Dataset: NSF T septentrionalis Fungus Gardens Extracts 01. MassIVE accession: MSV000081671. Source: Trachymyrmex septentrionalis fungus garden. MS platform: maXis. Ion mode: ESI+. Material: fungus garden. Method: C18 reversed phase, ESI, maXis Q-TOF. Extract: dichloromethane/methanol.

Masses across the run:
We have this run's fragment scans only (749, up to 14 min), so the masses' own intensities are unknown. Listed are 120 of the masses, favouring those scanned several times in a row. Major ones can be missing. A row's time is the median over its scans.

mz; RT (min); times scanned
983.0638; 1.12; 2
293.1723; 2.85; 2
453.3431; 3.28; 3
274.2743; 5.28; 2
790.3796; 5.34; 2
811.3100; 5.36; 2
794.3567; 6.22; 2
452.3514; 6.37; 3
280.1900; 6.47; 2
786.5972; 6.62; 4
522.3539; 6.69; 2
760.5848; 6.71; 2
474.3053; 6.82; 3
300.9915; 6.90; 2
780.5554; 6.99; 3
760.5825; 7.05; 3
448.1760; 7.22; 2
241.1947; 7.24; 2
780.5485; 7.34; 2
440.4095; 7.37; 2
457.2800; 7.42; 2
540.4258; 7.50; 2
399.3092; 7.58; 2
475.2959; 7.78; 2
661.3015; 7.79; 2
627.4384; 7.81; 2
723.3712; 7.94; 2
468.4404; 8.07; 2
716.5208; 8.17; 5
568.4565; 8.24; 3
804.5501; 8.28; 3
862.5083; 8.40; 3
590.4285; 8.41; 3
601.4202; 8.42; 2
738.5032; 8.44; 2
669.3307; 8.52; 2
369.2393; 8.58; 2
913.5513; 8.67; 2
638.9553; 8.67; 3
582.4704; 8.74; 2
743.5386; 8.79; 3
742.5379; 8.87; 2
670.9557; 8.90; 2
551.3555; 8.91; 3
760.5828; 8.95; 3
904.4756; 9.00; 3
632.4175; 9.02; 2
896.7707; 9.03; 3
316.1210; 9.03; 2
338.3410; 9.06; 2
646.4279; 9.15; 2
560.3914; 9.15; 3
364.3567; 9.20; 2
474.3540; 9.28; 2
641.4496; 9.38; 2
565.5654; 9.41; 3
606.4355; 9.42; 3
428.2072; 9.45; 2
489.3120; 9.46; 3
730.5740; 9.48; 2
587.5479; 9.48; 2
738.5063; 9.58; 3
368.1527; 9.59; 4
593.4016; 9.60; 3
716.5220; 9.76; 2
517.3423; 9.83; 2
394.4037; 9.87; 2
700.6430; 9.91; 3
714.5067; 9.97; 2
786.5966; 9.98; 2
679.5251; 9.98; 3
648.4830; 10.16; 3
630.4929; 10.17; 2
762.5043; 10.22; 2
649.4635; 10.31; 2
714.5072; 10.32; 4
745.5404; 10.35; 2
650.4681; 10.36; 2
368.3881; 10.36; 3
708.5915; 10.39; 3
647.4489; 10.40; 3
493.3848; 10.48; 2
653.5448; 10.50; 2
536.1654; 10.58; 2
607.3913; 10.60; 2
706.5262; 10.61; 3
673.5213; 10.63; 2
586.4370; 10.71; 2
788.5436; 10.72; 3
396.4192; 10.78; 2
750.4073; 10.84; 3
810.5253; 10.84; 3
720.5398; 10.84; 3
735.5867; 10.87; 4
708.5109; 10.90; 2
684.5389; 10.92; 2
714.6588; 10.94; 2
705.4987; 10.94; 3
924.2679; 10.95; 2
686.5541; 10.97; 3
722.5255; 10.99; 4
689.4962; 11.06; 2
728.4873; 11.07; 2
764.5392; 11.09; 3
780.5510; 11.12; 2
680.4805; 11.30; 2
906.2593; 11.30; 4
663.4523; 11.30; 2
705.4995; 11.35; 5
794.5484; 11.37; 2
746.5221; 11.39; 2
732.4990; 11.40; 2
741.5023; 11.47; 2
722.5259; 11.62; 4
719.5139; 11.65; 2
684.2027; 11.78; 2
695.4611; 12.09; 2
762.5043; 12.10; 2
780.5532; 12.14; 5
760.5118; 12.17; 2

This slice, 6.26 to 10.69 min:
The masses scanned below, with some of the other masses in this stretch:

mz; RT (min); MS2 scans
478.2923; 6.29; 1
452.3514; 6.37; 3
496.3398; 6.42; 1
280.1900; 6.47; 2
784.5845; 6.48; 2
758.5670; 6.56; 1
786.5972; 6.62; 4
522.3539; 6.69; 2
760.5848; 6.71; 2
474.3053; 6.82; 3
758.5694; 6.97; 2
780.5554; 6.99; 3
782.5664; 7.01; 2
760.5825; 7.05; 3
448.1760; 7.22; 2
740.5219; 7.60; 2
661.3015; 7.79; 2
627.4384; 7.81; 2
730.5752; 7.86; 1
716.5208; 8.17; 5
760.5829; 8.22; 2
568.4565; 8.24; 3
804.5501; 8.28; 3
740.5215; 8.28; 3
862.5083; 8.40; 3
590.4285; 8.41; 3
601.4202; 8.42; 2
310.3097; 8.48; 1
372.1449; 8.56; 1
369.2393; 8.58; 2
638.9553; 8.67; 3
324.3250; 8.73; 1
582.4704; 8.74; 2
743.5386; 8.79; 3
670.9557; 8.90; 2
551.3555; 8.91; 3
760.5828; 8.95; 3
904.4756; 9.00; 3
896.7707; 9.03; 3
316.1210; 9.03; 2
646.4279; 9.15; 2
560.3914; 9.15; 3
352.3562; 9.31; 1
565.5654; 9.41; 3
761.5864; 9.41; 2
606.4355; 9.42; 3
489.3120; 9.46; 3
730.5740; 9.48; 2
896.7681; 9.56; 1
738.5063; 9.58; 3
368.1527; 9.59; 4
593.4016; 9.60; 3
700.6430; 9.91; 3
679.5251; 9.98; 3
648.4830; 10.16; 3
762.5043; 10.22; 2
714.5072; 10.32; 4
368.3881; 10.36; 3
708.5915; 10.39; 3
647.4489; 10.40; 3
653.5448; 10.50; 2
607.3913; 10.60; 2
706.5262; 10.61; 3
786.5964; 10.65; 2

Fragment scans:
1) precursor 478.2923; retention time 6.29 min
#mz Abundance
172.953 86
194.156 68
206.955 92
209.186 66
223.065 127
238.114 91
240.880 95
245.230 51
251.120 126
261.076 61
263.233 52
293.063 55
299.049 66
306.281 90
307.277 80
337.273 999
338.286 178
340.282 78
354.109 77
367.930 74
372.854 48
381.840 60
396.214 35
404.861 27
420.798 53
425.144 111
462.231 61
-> lysophosphatidylethanolamine; LPE 18:2; C23H44NO7P; [M+H]+.

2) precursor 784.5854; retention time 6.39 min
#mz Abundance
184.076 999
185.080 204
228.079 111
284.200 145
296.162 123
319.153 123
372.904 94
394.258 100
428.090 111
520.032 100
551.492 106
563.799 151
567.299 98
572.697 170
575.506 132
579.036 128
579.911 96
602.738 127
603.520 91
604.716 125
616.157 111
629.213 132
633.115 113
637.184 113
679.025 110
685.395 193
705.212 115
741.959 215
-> Probably PC 36:3, C44H82NO8P, as [M+H]+.

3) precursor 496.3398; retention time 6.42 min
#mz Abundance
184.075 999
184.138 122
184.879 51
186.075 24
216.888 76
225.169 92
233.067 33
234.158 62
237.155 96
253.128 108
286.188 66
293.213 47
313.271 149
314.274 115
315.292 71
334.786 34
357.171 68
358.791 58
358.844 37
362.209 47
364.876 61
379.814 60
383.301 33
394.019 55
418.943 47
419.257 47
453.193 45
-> Ion formula C24H51NO7P+; adduct and structure open. (p = 0.95)

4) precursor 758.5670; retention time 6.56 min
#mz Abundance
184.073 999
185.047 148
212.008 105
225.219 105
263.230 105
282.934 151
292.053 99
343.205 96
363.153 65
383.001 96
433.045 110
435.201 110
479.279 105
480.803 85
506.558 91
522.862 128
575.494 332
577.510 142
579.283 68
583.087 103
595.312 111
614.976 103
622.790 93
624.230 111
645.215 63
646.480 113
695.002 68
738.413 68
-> phosphatidylcholine; PC 34:2; C42H80NO8P; [M+H]+.

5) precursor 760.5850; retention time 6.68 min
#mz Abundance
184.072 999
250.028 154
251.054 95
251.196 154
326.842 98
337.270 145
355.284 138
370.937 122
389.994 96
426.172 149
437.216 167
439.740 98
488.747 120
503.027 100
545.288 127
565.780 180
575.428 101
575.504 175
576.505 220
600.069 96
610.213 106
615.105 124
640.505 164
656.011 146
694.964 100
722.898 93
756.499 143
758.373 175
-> phosphatidylcholine; PC 34:1; C42H82NO8P; [M+H]+.

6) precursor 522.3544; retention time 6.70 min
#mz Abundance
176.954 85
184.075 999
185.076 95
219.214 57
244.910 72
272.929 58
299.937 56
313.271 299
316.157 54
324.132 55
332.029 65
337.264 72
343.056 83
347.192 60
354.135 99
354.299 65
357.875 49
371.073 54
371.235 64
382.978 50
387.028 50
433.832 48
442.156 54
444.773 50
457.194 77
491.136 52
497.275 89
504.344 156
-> Ion formula C26H53NO7P+; adduct and structure open. (p = 0.99)

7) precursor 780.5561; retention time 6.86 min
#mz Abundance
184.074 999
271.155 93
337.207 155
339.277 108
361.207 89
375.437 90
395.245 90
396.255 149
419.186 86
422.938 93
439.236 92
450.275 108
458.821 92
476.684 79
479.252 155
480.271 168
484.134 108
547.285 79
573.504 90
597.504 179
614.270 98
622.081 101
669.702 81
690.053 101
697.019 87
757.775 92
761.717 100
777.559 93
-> Level 3: PC 36:5 | C44H78NO8P | [M+H]+. Sum composition; the individual chains are not resolved.

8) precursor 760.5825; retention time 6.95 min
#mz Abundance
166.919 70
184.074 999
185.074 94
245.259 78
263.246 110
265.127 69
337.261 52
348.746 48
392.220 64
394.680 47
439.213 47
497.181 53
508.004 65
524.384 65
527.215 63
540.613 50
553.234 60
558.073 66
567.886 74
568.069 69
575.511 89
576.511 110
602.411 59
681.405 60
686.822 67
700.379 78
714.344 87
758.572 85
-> Fragments are those of a phosphatidylcholine. Mass fits PC 34:1, C42H82NO8P, as [M+H]+.

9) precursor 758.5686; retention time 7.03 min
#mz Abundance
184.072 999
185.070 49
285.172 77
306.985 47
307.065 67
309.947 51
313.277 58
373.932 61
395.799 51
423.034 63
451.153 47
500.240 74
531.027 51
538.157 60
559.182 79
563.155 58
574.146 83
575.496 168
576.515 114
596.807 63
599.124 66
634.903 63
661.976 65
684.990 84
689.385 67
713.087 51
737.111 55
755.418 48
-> Lipid: PC 34:2 (C42H80NO8P, [M+H]+).

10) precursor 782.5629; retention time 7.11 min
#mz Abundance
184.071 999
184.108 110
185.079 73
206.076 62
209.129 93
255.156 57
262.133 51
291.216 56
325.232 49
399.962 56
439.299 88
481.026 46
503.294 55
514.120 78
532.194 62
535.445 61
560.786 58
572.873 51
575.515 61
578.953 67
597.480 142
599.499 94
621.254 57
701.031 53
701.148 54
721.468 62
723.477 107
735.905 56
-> Comes out with scan 8, and together they fit one molecule, C42H82NO8P, as [M+H]+ there and [M+Na]+ here. The ion is then C42H82NNaO8P+.

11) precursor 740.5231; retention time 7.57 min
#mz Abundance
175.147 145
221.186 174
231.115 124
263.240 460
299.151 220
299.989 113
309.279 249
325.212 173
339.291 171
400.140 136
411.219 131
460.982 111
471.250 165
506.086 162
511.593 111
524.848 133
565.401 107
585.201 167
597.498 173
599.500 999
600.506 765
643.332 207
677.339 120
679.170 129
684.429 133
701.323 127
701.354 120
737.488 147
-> PE 36:4, C41H74NO8P, [M+H]+; phosphatidylethanolamine by its class-specific fragments.

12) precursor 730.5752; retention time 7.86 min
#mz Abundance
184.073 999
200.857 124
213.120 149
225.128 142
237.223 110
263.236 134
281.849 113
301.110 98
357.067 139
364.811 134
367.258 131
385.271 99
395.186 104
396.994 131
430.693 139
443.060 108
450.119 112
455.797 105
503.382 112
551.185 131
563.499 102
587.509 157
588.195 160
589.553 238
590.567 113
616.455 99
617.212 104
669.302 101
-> Tentative composition C41H81NO7P+.

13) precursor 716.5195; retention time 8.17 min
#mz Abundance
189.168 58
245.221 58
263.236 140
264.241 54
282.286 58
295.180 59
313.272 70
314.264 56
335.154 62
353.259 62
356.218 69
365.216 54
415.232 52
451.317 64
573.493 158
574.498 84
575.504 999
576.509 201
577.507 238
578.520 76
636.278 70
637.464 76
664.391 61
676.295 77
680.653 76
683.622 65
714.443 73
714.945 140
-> Lipid: PE 34:2 (C39H74NO8P, [M+H]+). Sum composition; the individual chains are not resolved.

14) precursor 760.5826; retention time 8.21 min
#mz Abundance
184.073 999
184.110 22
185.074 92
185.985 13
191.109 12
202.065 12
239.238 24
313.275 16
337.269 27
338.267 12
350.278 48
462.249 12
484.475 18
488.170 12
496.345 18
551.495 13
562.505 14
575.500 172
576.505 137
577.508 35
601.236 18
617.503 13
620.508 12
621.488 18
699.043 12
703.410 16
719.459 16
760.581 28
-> Lipid: PC 34:1 (C42H82NO8P, [M+H]+).

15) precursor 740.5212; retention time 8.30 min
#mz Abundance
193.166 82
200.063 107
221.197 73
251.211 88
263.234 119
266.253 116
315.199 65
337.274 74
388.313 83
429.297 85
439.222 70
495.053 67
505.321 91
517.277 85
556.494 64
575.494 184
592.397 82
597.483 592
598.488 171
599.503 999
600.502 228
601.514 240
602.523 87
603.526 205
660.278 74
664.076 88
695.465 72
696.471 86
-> Level 3: PE 36:4 | C41H74NO8P | [M+H]+. Only the total of carbons and double bonds is known.

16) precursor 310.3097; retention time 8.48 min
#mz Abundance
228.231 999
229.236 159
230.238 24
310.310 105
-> C20H40NO+; most likely C20H39NO as [M+H]+. No structure assigned. (p = 0.92).
Possible structures for C20H39NO [M+H]+ (probability): N-cyclohexyltetradecanamide, CCCCCCCCCCCCCC(=O)NC1CCCCC1: 46% | other: 54%

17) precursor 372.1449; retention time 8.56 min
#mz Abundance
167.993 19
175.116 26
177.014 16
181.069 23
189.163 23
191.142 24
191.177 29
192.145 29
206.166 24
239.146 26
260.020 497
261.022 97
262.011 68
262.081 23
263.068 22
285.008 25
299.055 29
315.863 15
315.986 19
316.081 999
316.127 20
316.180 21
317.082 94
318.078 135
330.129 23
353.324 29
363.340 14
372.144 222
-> C21H26NOS2+; most likely C21H25NOS2 as [M+H]+. No structure assigned. (p = 0.91).
Possible structures for C21H25NOS2 [M+H]+ (probability): CC(C)(C)c1cc(Sc2nc3ccccc3s2)cc(C(C)(C)C)c1O (in silico): 19% | CC(C)(C)c1cc(Sc2nc3ccccc3s2)c(O)c(C(C)(C)C)c1 (in silico): 4% | other: 77%

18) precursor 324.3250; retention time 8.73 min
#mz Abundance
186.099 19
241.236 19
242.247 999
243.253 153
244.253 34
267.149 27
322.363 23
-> C21H42NO+; most likely C21H41NO as [M+H]+. No structure assigned. (p = 0.96).
Possible structures for C21H41NO [M+H]+ (probability): CCCCCCCCCCCCCCC(=O)NC1CCCCC1 (in silico): 10% | other: 90%

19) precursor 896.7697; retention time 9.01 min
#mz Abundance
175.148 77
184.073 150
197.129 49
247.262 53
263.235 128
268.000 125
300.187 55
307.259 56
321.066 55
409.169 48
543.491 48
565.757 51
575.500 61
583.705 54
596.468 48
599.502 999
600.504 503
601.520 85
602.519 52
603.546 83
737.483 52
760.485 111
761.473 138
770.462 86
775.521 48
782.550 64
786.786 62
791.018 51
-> [M+NH4]+ of TG 54:6, C57H98O6 (rule-based lipid annotation).

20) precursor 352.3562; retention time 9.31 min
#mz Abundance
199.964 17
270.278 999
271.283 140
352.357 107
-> C23H46NO+; most likely C23H45NO as [M+H]+. No structure assigned. (p = 0.91).
Possible structures for C23H45NO [M+H]+ (probability): N-cyclohexylheptadecanamide, CCCCCCCCCCCCCCCCC(=O)NC1CCCCC1: 25% | CCCCCCCCCCCCCCCC(=O)N(C)C1CCCCC1 (in silico): 4% | other: 71%

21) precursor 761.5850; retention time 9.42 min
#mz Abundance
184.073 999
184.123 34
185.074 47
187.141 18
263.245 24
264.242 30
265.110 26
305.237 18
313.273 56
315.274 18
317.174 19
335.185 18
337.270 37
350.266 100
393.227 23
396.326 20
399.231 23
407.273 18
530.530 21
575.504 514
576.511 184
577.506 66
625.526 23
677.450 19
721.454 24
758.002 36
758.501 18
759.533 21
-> Tentatively the lipid PC 34:1 (C42H82NO8P, [M+H]+). What was isolated is the M+1 isotope of that ion. (p = 0.56)

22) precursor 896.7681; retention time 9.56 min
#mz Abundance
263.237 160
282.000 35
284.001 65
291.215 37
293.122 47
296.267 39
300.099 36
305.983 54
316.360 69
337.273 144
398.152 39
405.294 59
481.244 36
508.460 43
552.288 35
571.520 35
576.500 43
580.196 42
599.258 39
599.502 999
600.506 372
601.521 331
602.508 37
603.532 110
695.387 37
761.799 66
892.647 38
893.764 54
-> Level 3: TG 54:6 | C57H98O6 | [M+NH4]+.

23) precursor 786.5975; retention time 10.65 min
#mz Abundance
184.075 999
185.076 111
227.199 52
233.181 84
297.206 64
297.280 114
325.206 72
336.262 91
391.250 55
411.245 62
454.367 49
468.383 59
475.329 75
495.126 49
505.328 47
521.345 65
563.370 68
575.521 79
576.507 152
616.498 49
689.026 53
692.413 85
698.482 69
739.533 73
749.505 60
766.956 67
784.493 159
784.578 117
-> Tentative composition C44H85NO8P+. (p = 0.90)

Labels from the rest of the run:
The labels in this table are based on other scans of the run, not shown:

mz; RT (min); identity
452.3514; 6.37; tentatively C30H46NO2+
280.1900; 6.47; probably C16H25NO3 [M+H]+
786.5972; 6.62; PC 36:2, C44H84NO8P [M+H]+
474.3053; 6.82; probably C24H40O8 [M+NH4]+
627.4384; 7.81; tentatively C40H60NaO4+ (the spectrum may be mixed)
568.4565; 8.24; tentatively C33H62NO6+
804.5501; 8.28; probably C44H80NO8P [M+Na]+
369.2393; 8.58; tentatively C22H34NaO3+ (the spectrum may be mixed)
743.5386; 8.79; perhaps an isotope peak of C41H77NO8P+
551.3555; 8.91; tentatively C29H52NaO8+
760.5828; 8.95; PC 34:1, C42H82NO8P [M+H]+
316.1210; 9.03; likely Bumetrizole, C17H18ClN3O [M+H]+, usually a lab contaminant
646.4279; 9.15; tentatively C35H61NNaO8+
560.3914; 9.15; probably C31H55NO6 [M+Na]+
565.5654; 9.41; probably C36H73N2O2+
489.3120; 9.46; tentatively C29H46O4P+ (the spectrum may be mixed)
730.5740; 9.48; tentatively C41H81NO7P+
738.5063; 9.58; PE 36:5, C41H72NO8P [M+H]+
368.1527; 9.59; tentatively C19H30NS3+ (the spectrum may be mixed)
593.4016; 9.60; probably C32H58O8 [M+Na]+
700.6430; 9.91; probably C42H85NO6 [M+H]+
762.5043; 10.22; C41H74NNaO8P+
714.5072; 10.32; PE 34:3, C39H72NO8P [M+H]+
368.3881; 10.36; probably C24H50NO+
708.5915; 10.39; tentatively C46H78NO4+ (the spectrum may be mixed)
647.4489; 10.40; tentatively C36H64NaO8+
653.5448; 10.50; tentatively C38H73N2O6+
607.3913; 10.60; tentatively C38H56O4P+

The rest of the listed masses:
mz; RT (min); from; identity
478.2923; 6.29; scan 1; LPE 18:2, C23H44NO7P [M+H]+
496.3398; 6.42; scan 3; C24H51NO7P+
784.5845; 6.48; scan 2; likely PC 36:3, C44H82NO8P [M+H]+
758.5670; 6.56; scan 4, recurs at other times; PC 34:2, C42H80NO8P [M+H]+ (perhaps background, or a peak's tail)
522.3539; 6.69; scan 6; C26H53NO7P+
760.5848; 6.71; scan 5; PC 34:1, C42H82NO8P [M+H]+
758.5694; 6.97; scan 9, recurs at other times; PC 34:2, C42H80NO8P [M+H]+ (perhaps background, or a peak's tail)
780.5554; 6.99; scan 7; PC 36:5, C44H78NO8P [M+H]+
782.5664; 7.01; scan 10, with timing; probably [M+Na]+ of the molecule that gives 760.5825 (PC 34:1)
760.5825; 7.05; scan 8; PC 34:1, C42H82NO8P [M+H]+
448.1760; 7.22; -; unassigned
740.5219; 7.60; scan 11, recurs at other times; PE 36:4, C41H74NO8P [M+H]+ (perhaps background, or a peak's tail)
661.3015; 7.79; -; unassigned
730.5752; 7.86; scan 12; tentatively C41H81NO7P+
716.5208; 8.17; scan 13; PE 34:2, C39H74NO8P [M+H]+
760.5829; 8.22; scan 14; PC 34:1, C42H82NO8P [M+H]+
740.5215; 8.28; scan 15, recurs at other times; PE 36:4, C41H74NO8P [M+H]+ (perhaps background, or a peak's tail)
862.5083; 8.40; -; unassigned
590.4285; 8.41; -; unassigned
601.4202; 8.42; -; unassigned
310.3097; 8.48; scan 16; probably C20H39NO [M+H]+
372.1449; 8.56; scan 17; probably C21H25NOS2 [M+H]+
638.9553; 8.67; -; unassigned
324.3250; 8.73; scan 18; probably C21H41NO [M+H]+
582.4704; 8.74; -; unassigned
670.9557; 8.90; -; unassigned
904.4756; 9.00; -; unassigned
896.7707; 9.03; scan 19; TG 54:6, C57H98O6 [M+NH4]+
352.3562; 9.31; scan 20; probably C23H45NO [M+H]+
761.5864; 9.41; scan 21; perhaps an isotope peak of C42H83NO8P+
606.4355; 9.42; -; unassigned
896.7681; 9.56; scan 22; TG 54:6, C57H98O6 [M+NH4]+
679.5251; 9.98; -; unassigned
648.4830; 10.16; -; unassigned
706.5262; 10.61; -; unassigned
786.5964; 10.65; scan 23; tentatively C44H85NO8P+

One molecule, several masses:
- At 7.05 min, 2 masses probably come from one molecule, PC 34:1 (C42H82NO8P): 760.5825 [M+H]+ and 782.5664 [M+Na]+.